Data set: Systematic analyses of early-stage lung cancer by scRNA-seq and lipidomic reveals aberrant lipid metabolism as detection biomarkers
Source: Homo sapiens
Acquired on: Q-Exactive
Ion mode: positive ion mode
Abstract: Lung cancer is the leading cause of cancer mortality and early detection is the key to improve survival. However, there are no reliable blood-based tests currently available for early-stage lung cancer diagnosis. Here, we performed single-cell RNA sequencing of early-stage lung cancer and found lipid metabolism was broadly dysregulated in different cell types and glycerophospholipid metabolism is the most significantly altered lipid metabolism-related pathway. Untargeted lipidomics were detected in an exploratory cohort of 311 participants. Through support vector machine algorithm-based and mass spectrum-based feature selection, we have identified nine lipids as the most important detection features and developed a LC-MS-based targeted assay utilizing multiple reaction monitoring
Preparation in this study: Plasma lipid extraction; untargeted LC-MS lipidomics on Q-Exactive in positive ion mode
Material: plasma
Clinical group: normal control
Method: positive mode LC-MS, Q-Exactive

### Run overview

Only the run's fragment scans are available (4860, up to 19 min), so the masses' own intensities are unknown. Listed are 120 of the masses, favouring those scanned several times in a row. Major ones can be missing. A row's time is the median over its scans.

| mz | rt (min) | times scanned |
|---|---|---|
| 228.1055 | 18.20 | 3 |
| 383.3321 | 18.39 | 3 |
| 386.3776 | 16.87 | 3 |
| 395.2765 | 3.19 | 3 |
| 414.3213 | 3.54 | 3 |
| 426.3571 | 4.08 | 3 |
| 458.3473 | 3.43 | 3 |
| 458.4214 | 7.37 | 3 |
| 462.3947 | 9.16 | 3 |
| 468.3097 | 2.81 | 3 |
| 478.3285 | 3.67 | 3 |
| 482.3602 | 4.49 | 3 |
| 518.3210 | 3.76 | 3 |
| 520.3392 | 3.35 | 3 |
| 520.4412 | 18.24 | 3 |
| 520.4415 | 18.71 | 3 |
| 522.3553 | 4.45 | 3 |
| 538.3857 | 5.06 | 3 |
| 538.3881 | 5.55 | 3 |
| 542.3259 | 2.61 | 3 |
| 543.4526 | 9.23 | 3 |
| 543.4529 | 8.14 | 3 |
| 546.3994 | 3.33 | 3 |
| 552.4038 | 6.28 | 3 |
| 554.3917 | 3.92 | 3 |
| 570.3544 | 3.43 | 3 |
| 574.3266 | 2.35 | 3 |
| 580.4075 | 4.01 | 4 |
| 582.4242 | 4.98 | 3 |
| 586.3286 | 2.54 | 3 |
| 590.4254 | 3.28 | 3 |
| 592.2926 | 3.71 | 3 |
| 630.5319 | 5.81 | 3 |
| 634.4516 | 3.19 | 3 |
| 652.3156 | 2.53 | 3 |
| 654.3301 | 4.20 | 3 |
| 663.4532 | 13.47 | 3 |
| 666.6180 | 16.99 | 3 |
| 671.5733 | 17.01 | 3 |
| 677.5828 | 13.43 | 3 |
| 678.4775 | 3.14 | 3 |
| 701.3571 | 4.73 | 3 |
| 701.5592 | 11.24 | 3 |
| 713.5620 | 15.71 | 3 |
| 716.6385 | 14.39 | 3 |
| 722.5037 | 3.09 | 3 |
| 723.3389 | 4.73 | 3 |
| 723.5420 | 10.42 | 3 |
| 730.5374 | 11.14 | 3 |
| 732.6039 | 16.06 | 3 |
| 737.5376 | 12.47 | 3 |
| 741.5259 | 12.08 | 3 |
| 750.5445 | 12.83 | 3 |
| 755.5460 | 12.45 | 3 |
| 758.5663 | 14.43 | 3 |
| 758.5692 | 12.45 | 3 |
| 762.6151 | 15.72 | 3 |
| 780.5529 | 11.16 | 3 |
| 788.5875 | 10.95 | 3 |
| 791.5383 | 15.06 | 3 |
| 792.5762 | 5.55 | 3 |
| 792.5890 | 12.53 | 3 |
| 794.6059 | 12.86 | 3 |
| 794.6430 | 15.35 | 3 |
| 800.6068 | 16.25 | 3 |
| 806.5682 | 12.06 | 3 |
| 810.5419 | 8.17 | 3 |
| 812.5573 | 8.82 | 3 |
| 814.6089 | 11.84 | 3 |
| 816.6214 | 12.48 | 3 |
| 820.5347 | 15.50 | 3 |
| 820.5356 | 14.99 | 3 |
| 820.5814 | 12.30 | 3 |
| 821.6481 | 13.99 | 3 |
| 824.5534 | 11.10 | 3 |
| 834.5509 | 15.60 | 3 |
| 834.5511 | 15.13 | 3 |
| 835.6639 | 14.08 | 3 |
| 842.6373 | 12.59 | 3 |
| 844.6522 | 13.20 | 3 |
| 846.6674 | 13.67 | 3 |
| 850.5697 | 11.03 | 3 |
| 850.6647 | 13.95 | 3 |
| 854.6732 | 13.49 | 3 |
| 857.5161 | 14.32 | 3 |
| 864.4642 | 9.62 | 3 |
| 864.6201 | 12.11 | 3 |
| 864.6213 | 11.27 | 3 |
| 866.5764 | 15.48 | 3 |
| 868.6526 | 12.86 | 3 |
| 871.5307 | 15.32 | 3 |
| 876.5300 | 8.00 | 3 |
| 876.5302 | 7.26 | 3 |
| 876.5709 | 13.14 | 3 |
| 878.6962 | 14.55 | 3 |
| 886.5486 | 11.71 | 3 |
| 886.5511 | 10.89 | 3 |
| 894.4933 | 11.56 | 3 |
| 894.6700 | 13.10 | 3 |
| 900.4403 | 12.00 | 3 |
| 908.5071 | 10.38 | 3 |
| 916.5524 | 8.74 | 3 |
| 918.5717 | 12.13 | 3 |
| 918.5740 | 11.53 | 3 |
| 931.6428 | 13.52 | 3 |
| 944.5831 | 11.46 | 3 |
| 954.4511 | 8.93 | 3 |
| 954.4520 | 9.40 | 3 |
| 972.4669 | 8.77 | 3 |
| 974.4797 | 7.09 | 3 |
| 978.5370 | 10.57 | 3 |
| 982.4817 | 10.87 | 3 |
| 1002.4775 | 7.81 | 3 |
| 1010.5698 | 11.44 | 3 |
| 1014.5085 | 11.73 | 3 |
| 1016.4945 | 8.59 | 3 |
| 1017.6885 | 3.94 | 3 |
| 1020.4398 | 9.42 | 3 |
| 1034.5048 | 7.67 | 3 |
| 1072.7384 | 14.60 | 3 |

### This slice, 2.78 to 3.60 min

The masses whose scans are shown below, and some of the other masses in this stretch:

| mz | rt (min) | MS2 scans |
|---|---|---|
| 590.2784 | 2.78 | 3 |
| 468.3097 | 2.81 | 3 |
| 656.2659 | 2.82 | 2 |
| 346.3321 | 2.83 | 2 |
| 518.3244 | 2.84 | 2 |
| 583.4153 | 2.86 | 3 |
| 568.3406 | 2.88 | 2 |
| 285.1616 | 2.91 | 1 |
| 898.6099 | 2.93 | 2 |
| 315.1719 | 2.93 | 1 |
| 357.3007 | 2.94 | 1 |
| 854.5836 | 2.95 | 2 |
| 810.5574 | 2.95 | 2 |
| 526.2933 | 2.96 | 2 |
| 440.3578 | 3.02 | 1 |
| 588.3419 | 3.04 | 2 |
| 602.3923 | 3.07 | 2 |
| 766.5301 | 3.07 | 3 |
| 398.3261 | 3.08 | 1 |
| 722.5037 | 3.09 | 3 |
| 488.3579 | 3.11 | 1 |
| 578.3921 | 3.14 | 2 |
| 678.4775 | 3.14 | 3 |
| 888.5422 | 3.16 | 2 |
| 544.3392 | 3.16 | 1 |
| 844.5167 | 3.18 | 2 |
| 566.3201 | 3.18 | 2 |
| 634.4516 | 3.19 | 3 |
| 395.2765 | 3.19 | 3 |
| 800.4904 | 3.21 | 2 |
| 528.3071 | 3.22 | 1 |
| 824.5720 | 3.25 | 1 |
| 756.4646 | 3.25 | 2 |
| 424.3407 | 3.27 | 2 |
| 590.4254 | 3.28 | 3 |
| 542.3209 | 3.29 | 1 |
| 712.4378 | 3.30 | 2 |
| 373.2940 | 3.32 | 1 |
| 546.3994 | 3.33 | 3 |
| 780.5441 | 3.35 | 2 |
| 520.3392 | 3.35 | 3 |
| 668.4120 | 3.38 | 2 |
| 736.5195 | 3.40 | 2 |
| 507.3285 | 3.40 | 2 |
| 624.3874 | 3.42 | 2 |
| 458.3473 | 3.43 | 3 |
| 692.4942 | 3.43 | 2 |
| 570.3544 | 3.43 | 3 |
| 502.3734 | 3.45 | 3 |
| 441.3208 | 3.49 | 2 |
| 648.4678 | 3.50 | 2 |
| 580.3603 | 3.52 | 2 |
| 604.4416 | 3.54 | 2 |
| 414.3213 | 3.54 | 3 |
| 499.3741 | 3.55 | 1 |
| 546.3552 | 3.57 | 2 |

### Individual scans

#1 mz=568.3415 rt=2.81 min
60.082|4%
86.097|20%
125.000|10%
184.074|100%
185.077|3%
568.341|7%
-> lysophosphatidylcholine; LPC 22:6; C30H50NO7P; [M+H]+.
Peak formulas, by exact mass: 86.097: C5H12N+; 125.000: C2H6O4P+; 568.341: C30H51NO7P+ (precursor)

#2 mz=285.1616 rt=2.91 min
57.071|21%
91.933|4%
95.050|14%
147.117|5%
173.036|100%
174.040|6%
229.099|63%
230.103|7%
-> Ion C15H26O3P+, likely [M+H]+ of C15H25O3P; structure open. Estimated probability 0.98. Class: Benzene and substituted derivatives.
Structure candidates for C15H25O3P [M+H]+, most likely first: (2,4-ditert-butylphenoxy)-methylphosphinic acid, CC(C)(C)c1ccc(OP(C)(=O)O)c(C(C)(C)C)c1 (0.32); (2,4-ditert-butylphenyl) methyl hydrogen phosphite, COP(O)Oc1ccc(C(C)(C)C)cc1C(C)(C)C (0.18); other (0.50)
Peak formulas, by exact mass: 57.071: C4H9+; 147.117: C11H15+; 173.036: C7H10O3P+; 229.099: C11H18O3P+ (loss of C4H8)

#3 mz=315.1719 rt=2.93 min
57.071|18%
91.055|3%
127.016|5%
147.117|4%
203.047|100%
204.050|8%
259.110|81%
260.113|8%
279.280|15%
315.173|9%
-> Ion C16H28O4P+, likely [M+H]+ of C16H27O4P; structure open. Estimated probability 1.00. Class: Organic phosphoric acids and derivatives.
Structure candidates for C16H27O4P [M+H]+, most likely first: COP(=O)(OC)Oc1ccc(C(C)(C)C)cc1C(C)(C)C (in silico) (0.19); other (0.81)
Peak formulas, by exact mass: 57.071: C4H9+; 127.016: C2H8O4P+; 203.047: C8H12O4P+; 259.110: C12H20O4P+ (loss of C4H8); 315.173: C16H28O4P+ (precursor)

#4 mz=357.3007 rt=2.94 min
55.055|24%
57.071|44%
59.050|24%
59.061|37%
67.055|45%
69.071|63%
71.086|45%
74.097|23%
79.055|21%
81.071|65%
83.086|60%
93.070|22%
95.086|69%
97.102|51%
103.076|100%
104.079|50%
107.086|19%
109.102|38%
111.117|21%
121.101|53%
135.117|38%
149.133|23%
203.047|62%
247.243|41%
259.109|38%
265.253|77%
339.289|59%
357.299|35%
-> [M+H]+ of MG 18:1, C21H40O4. Estimated probability 0.90.
Peak formulas, by exact mass: 55.055: C4H7+; 57.071: C4H9+; 59.050: C3H7O+; 67.055: C5H7+; 69.071: C5H9+; 71.086: C5H11+; 79.055: C6H7+; 81.071: C6H9+; 83.086: C6H11+; 93.070: C7H9+; 95.086: C7H11+; 97.102: C7H13+; 103.076: C5H11O2+; 107.086: C8H11+; 109.102: C8H13+; 111.117: C8H15+; 121.101: C9H13+; 135.117: C10H15+; 149.133: C11H17+; 247.243: C18H31+; 265.253: C18H33O+ (loss of C3H8O3); 339.289: C21H39O3+ (loss of H2O); 357.299: C21H41O4+ (precursor)

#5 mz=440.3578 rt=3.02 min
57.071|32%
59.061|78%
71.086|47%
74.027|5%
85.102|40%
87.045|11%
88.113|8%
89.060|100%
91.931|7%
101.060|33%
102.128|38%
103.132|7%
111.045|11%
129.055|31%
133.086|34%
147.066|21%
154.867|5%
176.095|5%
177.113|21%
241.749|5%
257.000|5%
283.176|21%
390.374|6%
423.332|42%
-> The ion is C22H50NO7+. Estimated probability 0.99. Class: Organooxygen compounds.
Peak formulas, by exact mass: 57.071: C4H9+; 71.086: C5H11+; 85.102: C6H13+; 87.045: C4H7O2+; 89.060: C4H9O2+; 101.060: C5H9O2+; 111.045: C6H7O2+; 129.055: C6H9O3+; 133.086: C6H13O3+; 147.066: C6H11O4+; 177.113: C8H17O4+; 283.176: C12H27O7+; 423.332: C22H47O7+ (loss of NH3)

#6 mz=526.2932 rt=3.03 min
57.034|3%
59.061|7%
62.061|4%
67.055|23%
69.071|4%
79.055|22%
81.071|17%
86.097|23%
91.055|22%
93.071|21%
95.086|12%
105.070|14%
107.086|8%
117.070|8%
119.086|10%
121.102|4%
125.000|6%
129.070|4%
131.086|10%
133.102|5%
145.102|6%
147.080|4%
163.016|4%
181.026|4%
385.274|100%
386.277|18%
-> LPE 22:6, C27H44NO7P, [M+H]+; lysophosphatidylethanolamine by its class-specific fragments.
Peak formulas, by exact mass: 67.055: C5H7+; 69.071: C5H9+; 79.055: C6H7+; 81.071: C6H9+; 91.055: C7H7+; 93.071: C7H9+; 95.086: C7H11+; 105.070: C8H9+; 107.086: C8H11+; 117.070: C9H9+; 119.086: C9H11+; 121.102: C9H13+; 131.086: C10H11+; 133.102: C10H13+; 145.102: C11H13+; 147.080: C10H11O+; 181.026: C5H10O5P+

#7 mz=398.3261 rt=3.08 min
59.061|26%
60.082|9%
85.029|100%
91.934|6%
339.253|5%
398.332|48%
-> [M+H]+ of CAR 16:1, C23H43NO4 (rule-based lipid annotation). The chain is known only by its carbons and double bonds.
Peak formulas, by exact mass: 60.082: C3H10N+; 85.029: C4H5O2+; 339.253: C20H35O4+ (loss of C3H9N); 398.332: C23H44NO4+ (precursor)

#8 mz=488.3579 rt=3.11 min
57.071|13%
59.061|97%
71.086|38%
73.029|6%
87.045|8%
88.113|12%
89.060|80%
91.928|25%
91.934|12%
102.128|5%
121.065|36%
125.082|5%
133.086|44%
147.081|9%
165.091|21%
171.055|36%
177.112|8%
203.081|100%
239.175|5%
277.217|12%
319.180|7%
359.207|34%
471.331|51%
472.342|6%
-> The ion is C26H50NO7+. Estimated probability 1.00. Class: Benzene and substituted derivatives.
Peak formulas, by exact mass: 57.071: C4H9+; 71.086: C5H11+; 73.029: C3H5O2+; 87.045: C4H7O2+; 121.065: C8H9O+; 147.081: C10H11O+; 165.091: C10H13O2+; 359.207: C18H31O7+; 471.331: C26H47O7+ (loss of NH3)

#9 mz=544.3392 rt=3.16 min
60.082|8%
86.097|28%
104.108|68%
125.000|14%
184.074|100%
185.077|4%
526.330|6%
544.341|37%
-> [M+H]+ of LPC 20:4, C28H50NO7P (rule-based lipid annotation). The chain is known only by its carbons and double bonds.
Peak formulas, by exact mass: 60.082: C3H10N+; 86.097: C5H12N+; 104.108: C5H14NO+; 125.000: C2H6O4P+; 526.330: C28H49NO6P+ (loss of H2O); 544.341: C28H51NO7P+ (precursor)

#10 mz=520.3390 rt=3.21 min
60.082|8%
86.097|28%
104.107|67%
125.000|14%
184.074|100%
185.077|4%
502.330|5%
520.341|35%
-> Level 3: LPC 18:2 | C26H50NO7P | [M+H]+. Double-bond position and branching are not determined.
Peak formulas, by exact mass: 60.082: C3H10N+; 86.097: C5H12N+; 104.107: C5H14NO+; 125.000: C2H6O4P+; 502.330: C26H49NO6P+ (loss of H2O); 520.341: C26H51NO7P+ (precursor)

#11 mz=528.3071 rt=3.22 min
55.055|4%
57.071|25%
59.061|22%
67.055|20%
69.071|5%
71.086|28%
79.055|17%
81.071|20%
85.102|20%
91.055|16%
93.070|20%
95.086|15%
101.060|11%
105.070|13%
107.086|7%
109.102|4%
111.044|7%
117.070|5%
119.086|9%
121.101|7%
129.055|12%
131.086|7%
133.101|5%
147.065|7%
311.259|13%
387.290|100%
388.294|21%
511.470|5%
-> Fragments are those of a lysophosphatidylethanolamine. Mass fits LPE 22:5, C27H46NO7P, as [M+H]+.
Peak formulas, by exact mass: 55.055: C4H7+; 57.071: C4H9+; 67.055: C5H7+; 69.071: C5H9+; 71.086: C5H11+; 79.055: C6H7+; 81.071: C6H9+; 85.102: C6H13+; 91.055: C7H7+; 93.070: C7H9+; 95.086: C7H11+; 101.060: C5H9O2+; 105.070: C8H9+; 107.086: C8H11+; 109.102: C8H13+; 111.044: C6H7O2+; 117.070: C9H9+; 119.086: C9H11+; 121.101: C9H13+; 129.055: C6H9O3+; 131.086: C10H11+; 133.101: C10H13+; 147.065: C6H11O4+; 311.259: C19H35O3+; 387.290: C25H39O3+

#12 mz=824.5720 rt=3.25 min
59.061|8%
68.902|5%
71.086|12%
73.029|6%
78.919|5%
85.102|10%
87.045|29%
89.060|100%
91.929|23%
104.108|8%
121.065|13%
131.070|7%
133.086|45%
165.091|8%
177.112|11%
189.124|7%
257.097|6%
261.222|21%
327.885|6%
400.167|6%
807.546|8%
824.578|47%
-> Ion C42H82NO14+, likely [M+NH4]+ of C42H78O14; structure open. Estimated probability 0.91.
Structure candidates for C42H78O14 [M+NH4]+, most likely first: CCCCCCCCCCc1ccc(OCCOCCOCCOCCOCCOCCOCCOCCOCCOCCOCCOCCOCCO)cc1 (in silico) (0.13); other (0.87)
Peak formulas, by exact mass: 71.086: C5H11+; 73.029: C3H5O2+; 85.102: C6H13+; 87.045: C4H7O2+; 89.060: C4H9O2+; 121.065: C8H9O+; 131.070: C6H11O3+; 133.086: C6H13O3+; 165.091: C10H13O2+; 177.112: C8H17O4+; 257.097: C19H13O+; 261.222: C18H29O+; 807.546: C42H79O14+ (loss of NH3); 824.578: C42H82NO14+ (precursor)

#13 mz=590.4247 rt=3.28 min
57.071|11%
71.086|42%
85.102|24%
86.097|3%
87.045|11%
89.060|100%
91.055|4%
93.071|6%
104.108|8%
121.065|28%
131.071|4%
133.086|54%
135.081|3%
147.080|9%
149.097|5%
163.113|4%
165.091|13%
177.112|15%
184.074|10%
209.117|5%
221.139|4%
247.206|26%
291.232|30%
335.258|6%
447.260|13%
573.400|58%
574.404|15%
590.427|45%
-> The ion is C31H60NO9+. Estimated probability 0.90.
Peak formulas, by exact mass: 57.071: C4H9+; 71.086: C5H11+; 85.102: C6H13+; 87.045: C4H7O2+; 91.055: C7H7+; 93.071: C7H9+; 121.065: C8H9O+; 131.071: C6H11O3+; 147.080: C10H11O+; 149.097: C10H13O+; 163.113: C11H15O+; 165.091: C10H13O2+; 209.117: C12H17O3+; 247.206: C17H27O+; 291.232: C19H31O2+; 447.260: C22H39O9+; 573.400: C31H57O9+ (loss of NH3); 590.427: C31H60NO9+ (precursor)

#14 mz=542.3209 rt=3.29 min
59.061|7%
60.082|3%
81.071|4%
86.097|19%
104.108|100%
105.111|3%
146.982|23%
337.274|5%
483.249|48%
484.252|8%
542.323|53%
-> Elutes with scan 10, and the two masses fit one molecule, C26H50NO7P, as [M+H]+ there and [M+Na]+ here. That would make the ion C26H50NNaO7P+.
Peak formulas, by exact mass: 86.097: C5H12N+; 104.108: C5H14NO+; 146.982: C2H5NaO4P+; 483.249: C23H41NaO7P+ (loss of C3H9N); 542.323: C26H50NNaO7P+ (precursor)

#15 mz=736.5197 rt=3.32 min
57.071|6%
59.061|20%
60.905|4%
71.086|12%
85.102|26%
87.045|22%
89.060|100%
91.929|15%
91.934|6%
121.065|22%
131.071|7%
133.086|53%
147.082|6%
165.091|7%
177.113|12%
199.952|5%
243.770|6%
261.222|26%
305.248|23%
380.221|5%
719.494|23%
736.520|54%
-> Ion C38H74NO12+, likely [M+NH4]+ of C38H70O12; structure open. Estimated probability 0.93. Class: Phenol ethers.
Structure candidates for C38H70O12 [M+NH4]+, most likely first: CCCCCCCCCCc1ccc(OCCOCCOCCOCCOCCOCCOCCOCCOCCOCCOCCO)cc1 (in silico) (0.16); other (0.84)
Peak formulas, by exact mass: 57.071: C4H9+; 71.086: C5H11+; 85.102: C6H13+; 87.045: C4H7O2+; 89.060: C4H9O2+; 121.065: C8H9O+; 131.071: C6H11O3+; 133.086: C6H13O3+; 147.082: C10H11O+; 165.091: C10H13O2+; 177.113: C8H17O4+; 261.222: C18H29O+; 305.248: C20H33O2+; 719.494: C38H71O12+ (loss of NH3); 736.520: C38H74NO12+ (precursor)

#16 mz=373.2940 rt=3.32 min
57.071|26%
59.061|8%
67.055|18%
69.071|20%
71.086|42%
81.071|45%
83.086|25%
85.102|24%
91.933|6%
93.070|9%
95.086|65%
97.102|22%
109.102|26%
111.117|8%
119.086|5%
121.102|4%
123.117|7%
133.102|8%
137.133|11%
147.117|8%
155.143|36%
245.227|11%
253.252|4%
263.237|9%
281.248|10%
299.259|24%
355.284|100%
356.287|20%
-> [M+H]+ of MG 18:1;O, C21H40O5. Estimated probability 0.91.
Peak formulas, by exact mass: 57.071: C4H9+; 67.055: C5H7+; 69.071: C5H9+; 71.086: C5H11+; 81.071: C6H9+; 83.086: C6H11+; 85.102: C6H13+; 93.070: C7H9+; 95.086: C7H11+; 97.102: C7H13+; 109.102: C8H13+; 111.117: C8H15+; 119.086: C9H11+; 123.117: C9H15+; 133.102: C10H13+; 137.133: C10H17+; 147.117: C11H15+; 155.143: C10H19O+; 245.227: C18H29+; 263.237: C18H31O+; 281.248: C18H33O2+ (loss of C3H8O3); 299.259: C18H35O3+ (loss of C3H6O2); 355.284: C21H39O4+ (loss of H2O)

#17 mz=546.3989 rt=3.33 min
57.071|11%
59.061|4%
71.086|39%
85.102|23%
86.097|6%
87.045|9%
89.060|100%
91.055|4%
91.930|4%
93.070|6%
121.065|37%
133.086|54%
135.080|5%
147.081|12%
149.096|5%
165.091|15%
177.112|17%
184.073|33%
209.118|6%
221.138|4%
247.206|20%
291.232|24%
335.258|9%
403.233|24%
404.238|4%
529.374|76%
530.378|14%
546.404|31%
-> Formula only (level 4): ion C29H56NO8+; adduct uncertain.
Peak formulas, by exact mass: 57.071: C4H9+; 71.086: C5H11+; 85.102: C6H13+; 87.045: C4H7O2+; 93.070: C7H9+; 121.065: C8H9O+; 135.080: C9H11O+; 147.081: C10H11O+; 149.096: C10H13O+; 165.091: C10H13O2+; 209.118: C12H17O3+; 247.206: C17H27O+; 291.232: C19H31O2+; 403.233: C20H35O8+; 529.374: C29H53O8+ (loss of NH3); 546.404: C29H56NO8+ (precursor)

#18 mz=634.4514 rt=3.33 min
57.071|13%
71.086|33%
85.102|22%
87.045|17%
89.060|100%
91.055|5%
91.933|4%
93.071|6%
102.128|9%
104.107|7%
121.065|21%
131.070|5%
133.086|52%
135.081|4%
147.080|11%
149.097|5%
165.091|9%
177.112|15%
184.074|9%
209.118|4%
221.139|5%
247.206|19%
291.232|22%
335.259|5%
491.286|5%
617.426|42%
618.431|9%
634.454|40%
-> The ion is C33H64NO10+. Estimated probability 1.00.
Peak formulas, by exact mass: 57.071: C4H9+; 71.086: C5H11+; 85.102: C6H13+; 87.045: C4H7O2+; 89.060: C4H9O2+; 91.055: C7H7+; 93.071: C7H9+; 121.065: C8H9O+; 131.070: C6H11O3+; 133.086: C6H13O3+; 147.080: C10H11O+; 149.097: C10H13O+; 165.091: C10H13O2+; 177.112: C8H17O4+; 221.139: C10H21O5+; 247.206: C17H27O+; 291.232: C19H31O2+; 335.259: C21H35O3+; 491.286: C24H43O10+; 617.426: C33H61O10+ (loss of NH3); 634.454: C33H64NO10+ (precursor)

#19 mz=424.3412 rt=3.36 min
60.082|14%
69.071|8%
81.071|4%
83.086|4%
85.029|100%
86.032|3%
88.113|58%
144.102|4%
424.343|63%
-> The ion is C25H46NO4+. Estimated probability 1.00. Class: Fatty Acyls.
Peak formulas, by exact mass: 60.082: C3H10N+; 69.071: C5H9+; 85.029: C4H5O2+; 88.113: C5H14N+; 424.343: C25H46NO4+ (precursor)

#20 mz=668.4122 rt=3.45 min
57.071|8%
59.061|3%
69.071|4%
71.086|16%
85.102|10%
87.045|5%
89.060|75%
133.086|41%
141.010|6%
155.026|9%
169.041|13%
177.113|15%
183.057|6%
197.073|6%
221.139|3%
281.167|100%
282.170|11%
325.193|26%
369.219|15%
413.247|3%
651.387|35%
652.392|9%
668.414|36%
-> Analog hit: Nonoxynol-9 | CCCCCCCCCc1ccc(OCCOCCOCCOCCOCCOCCOCCOCCOCCO)cc1 | [M+NH4]+ | delta +33.9610 | +Cl -H. That gives C33H59ClO10 ([M+NH4]+). The link is tentative.
Peak formulas, by exact mass: 57.071: C4H9+; 71.086: C5H11+; 85.102: C6H13+; 87.045: C4H7O2+; 89.060: C4H9O2+; 133.086: C6H13O3+; 155.026: C8H8ClO+; 169.041: C9H10ClO+; 177.113: C8H17O4+; 183.057: C10H12ClO+; 197.073: C11H14ClO+; 221.139: C10H21O5+; 281.167: C17H26ClO+; 325.193: C19H30ClO2+; 651.387: C33H60ClO10+ (loss of NH3); 668.414: C33H63ClNO10+ (precursor)

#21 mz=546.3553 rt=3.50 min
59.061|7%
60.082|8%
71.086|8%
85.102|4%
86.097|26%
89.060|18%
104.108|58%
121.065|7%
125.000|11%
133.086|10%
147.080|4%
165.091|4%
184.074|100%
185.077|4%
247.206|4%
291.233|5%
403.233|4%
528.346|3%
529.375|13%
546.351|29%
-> Fragments are those of a lysophosphatidylcholine. Mass fits LPC 20:3, C28H52NO7P, as [M+H]+. The chain is known only by its carbons and double bonds.
Peak formulas, by exact mass: 60.082: C3H10N+; 71.086: C5H11+; 86.097: C5H12N+; 104.108: C5H14NO+; 121.065: C8H9O+; 125.000: C2H6O4P+; 247.206: C17H27O+; 291.233: C19H31O2+

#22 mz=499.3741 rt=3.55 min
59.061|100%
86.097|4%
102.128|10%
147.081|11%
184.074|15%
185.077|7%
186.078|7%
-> The ion is C27H51N2O6+. Another ion of the same compound would help confirm this. Estimated probability 0.95.
Peak formulas, by exact mass: 59.061: C2H7N2+; 102.128: C6H16N+; 147.081: C10H11O+; 185.077: C4H13N2O6+; 186.078: C8H12NO4+

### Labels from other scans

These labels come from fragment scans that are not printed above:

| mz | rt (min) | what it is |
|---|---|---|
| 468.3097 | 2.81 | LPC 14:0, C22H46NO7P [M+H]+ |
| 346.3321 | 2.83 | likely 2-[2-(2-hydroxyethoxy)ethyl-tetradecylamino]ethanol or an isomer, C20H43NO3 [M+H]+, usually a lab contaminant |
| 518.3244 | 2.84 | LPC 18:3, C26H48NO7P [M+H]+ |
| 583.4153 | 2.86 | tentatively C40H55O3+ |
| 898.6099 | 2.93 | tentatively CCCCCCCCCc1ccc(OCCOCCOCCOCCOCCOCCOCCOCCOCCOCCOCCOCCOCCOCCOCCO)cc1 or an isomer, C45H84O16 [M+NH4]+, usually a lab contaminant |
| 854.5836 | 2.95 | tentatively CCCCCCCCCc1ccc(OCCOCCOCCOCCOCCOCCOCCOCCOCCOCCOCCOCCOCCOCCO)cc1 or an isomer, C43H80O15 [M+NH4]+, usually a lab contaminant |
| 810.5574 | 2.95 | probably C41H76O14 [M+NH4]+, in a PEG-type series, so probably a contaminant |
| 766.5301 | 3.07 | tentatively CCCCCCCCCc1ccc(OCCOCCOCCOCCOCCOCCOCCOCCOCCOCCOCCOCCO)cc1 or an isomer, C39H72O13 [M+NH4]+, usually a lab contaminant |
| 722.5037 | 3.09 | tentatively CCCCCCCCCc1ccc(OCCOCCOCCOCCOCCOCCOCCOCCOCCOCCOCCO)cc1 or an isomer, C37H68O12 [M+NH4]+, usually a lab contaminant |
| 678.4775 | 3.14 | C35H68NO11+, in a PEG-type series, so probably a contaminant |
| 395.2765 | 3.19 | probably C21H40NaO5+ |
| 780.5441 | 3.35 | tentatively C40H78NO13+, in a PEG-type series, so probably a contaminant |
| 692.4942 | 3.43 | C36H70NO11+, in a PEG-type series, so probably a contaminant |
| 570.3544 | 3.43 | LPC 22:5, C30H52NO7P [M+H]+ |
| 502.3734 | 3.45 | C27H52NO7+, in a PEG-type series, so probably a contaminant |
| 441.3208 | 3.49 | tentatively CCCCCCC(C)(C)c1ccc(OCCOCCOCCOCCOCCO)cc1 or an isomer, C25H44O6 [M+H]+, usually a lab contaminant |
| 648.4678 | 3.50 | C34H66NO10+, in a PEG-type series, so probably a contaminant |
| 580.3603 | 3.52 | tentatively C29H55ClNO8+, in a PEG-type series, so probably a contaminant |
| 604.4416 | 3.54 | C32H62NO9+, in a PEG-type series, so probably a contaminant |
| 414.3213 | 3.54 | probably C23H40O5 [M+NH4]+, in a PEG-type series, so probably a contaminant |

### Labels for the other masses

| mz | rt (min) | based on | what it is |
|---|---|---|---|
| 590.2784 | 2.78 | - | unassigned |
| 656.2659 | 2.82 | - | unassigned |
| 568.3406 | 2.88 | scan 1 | LPC 22:6, C30H50NO7P [M+H]+ |
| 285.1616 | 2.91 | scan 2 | probably C15H25O3P [M+H]+ |
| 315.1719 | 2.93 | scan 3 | probably C16H27O4P [M+H]+ |
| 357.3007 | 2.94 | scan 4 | MG 18:1, C21H40O4 [M+H]+ |
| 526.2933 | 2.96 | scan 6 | LPE 22:6, C27H44NO7P [M+H]+ |
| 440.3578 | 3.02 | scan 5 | C22H50NO7+ |
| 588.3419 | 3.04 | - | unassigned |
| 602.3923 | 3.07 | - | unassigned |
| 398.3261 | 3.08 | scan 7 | CAR 16:1, C23H43NO4 [M+H]+ |
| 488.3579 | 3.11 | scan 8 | C26H50NO7+ |
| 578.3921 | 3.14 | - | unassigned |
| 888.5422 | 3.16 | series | likely an ethoxylated polymer, in a series 44.026 Da apart in neutral mass |
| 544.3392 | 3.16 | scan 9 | LPC 20:4, C28H50NO7P [M+H]+ |
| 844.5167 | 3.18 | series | likely an ethoxylated polymer, in a series 44.026 Da apart in neutral mass |
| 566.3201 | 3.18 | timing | probably [M+Na]+ of the molecule that gives 544.3392 (LPC 20:4) |
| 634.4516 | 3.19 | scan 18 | C33H64NO10+, in a PEG-type series, so probably a contaminant |
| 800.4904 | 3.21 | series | likely an ethoxylated polymer, in a series 44.026 Da apart in neutral mass |
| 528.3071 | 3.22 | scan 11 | LPE 22:5, C27H46NO7P [M+H]+ |
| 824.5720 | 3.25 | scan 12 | probably C42H78O14 [M+NH4]+, in a PEG-type series, so probably a contaminant |
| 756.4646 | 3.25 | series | likely an ethoxylated polymer, in a series 44.026 Da apart in neutral mass |
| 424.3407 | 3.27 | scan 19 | C25H46NO4+ |
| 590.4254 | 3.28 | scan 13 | C31H60NO9+, in a PEG-type series, so probably a contaminant |
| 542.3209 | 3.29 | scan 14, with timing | probably [M+Na]+ of the molecule that gives 520.3392 (LPC 18:2) |
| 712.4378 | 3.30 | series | likely an ethoxylated polymer, in a series 44.026 Da apart in neutral mass |
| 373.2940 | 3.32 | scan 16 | MG 18:1;O, C21H40O5 [M+H]+ |
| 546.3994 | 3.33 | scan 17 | C29H56NO8+, in a PEG-type series, so probably a contaminant |
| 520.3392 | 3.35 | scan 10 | LPC 18:2, C26H50NO7P [M+H]+ |
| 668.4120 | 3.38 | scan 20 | probably C33H59ClO10 [M+NH4]+, in a PEG-type series, so probably a contaminant |
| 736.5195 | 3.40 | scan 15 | probably C38H70O12 [M+NH4]+, in a PEG-type series, so probably a contaminant |
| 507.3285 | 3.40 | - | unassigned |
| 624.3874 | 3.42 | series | likely an ethoxylated polymer, in a series 44.026 Da apart in neutral mass |
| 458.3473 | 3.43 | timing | probably [M+NH4]+ of the molecule that gives 441.3208 (tentatively CCCCCCC(C)(C)c1ccc(OCCOCCOCCOCCOCCO)cc1 or an isomer), usually a lab contaminant |
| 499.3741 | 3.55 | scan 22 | probably C27H51N2O6+ |
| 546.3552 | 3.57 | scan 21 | LPC 20:3, C28H52NO7P [M+H]+ |

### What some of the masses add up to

- At 3.16 min, 2 masses probably come from one molecule, LPC 20:4 (C28H50NO7P): 544.3392 [M+H]+ and 566.3201 [M+Na]+.
- At 3.35 min, 2 masses probably come from one molecule, LPC 18:2 (C26H50NO7P): 520.3392 [M+H]+ and 542.3209 [M+Na]+.
- At 3.49 min, 2 masses probably come from one molecule, tentatively CCCCCCC(C)(C)c1ccc(OCCOCCOCCOCCOCCO)cc1 or an isomer (C25H44O6), usually a lab contaminant: 441.3208 [M+H]+ and 458.3473 [M+NH4]+.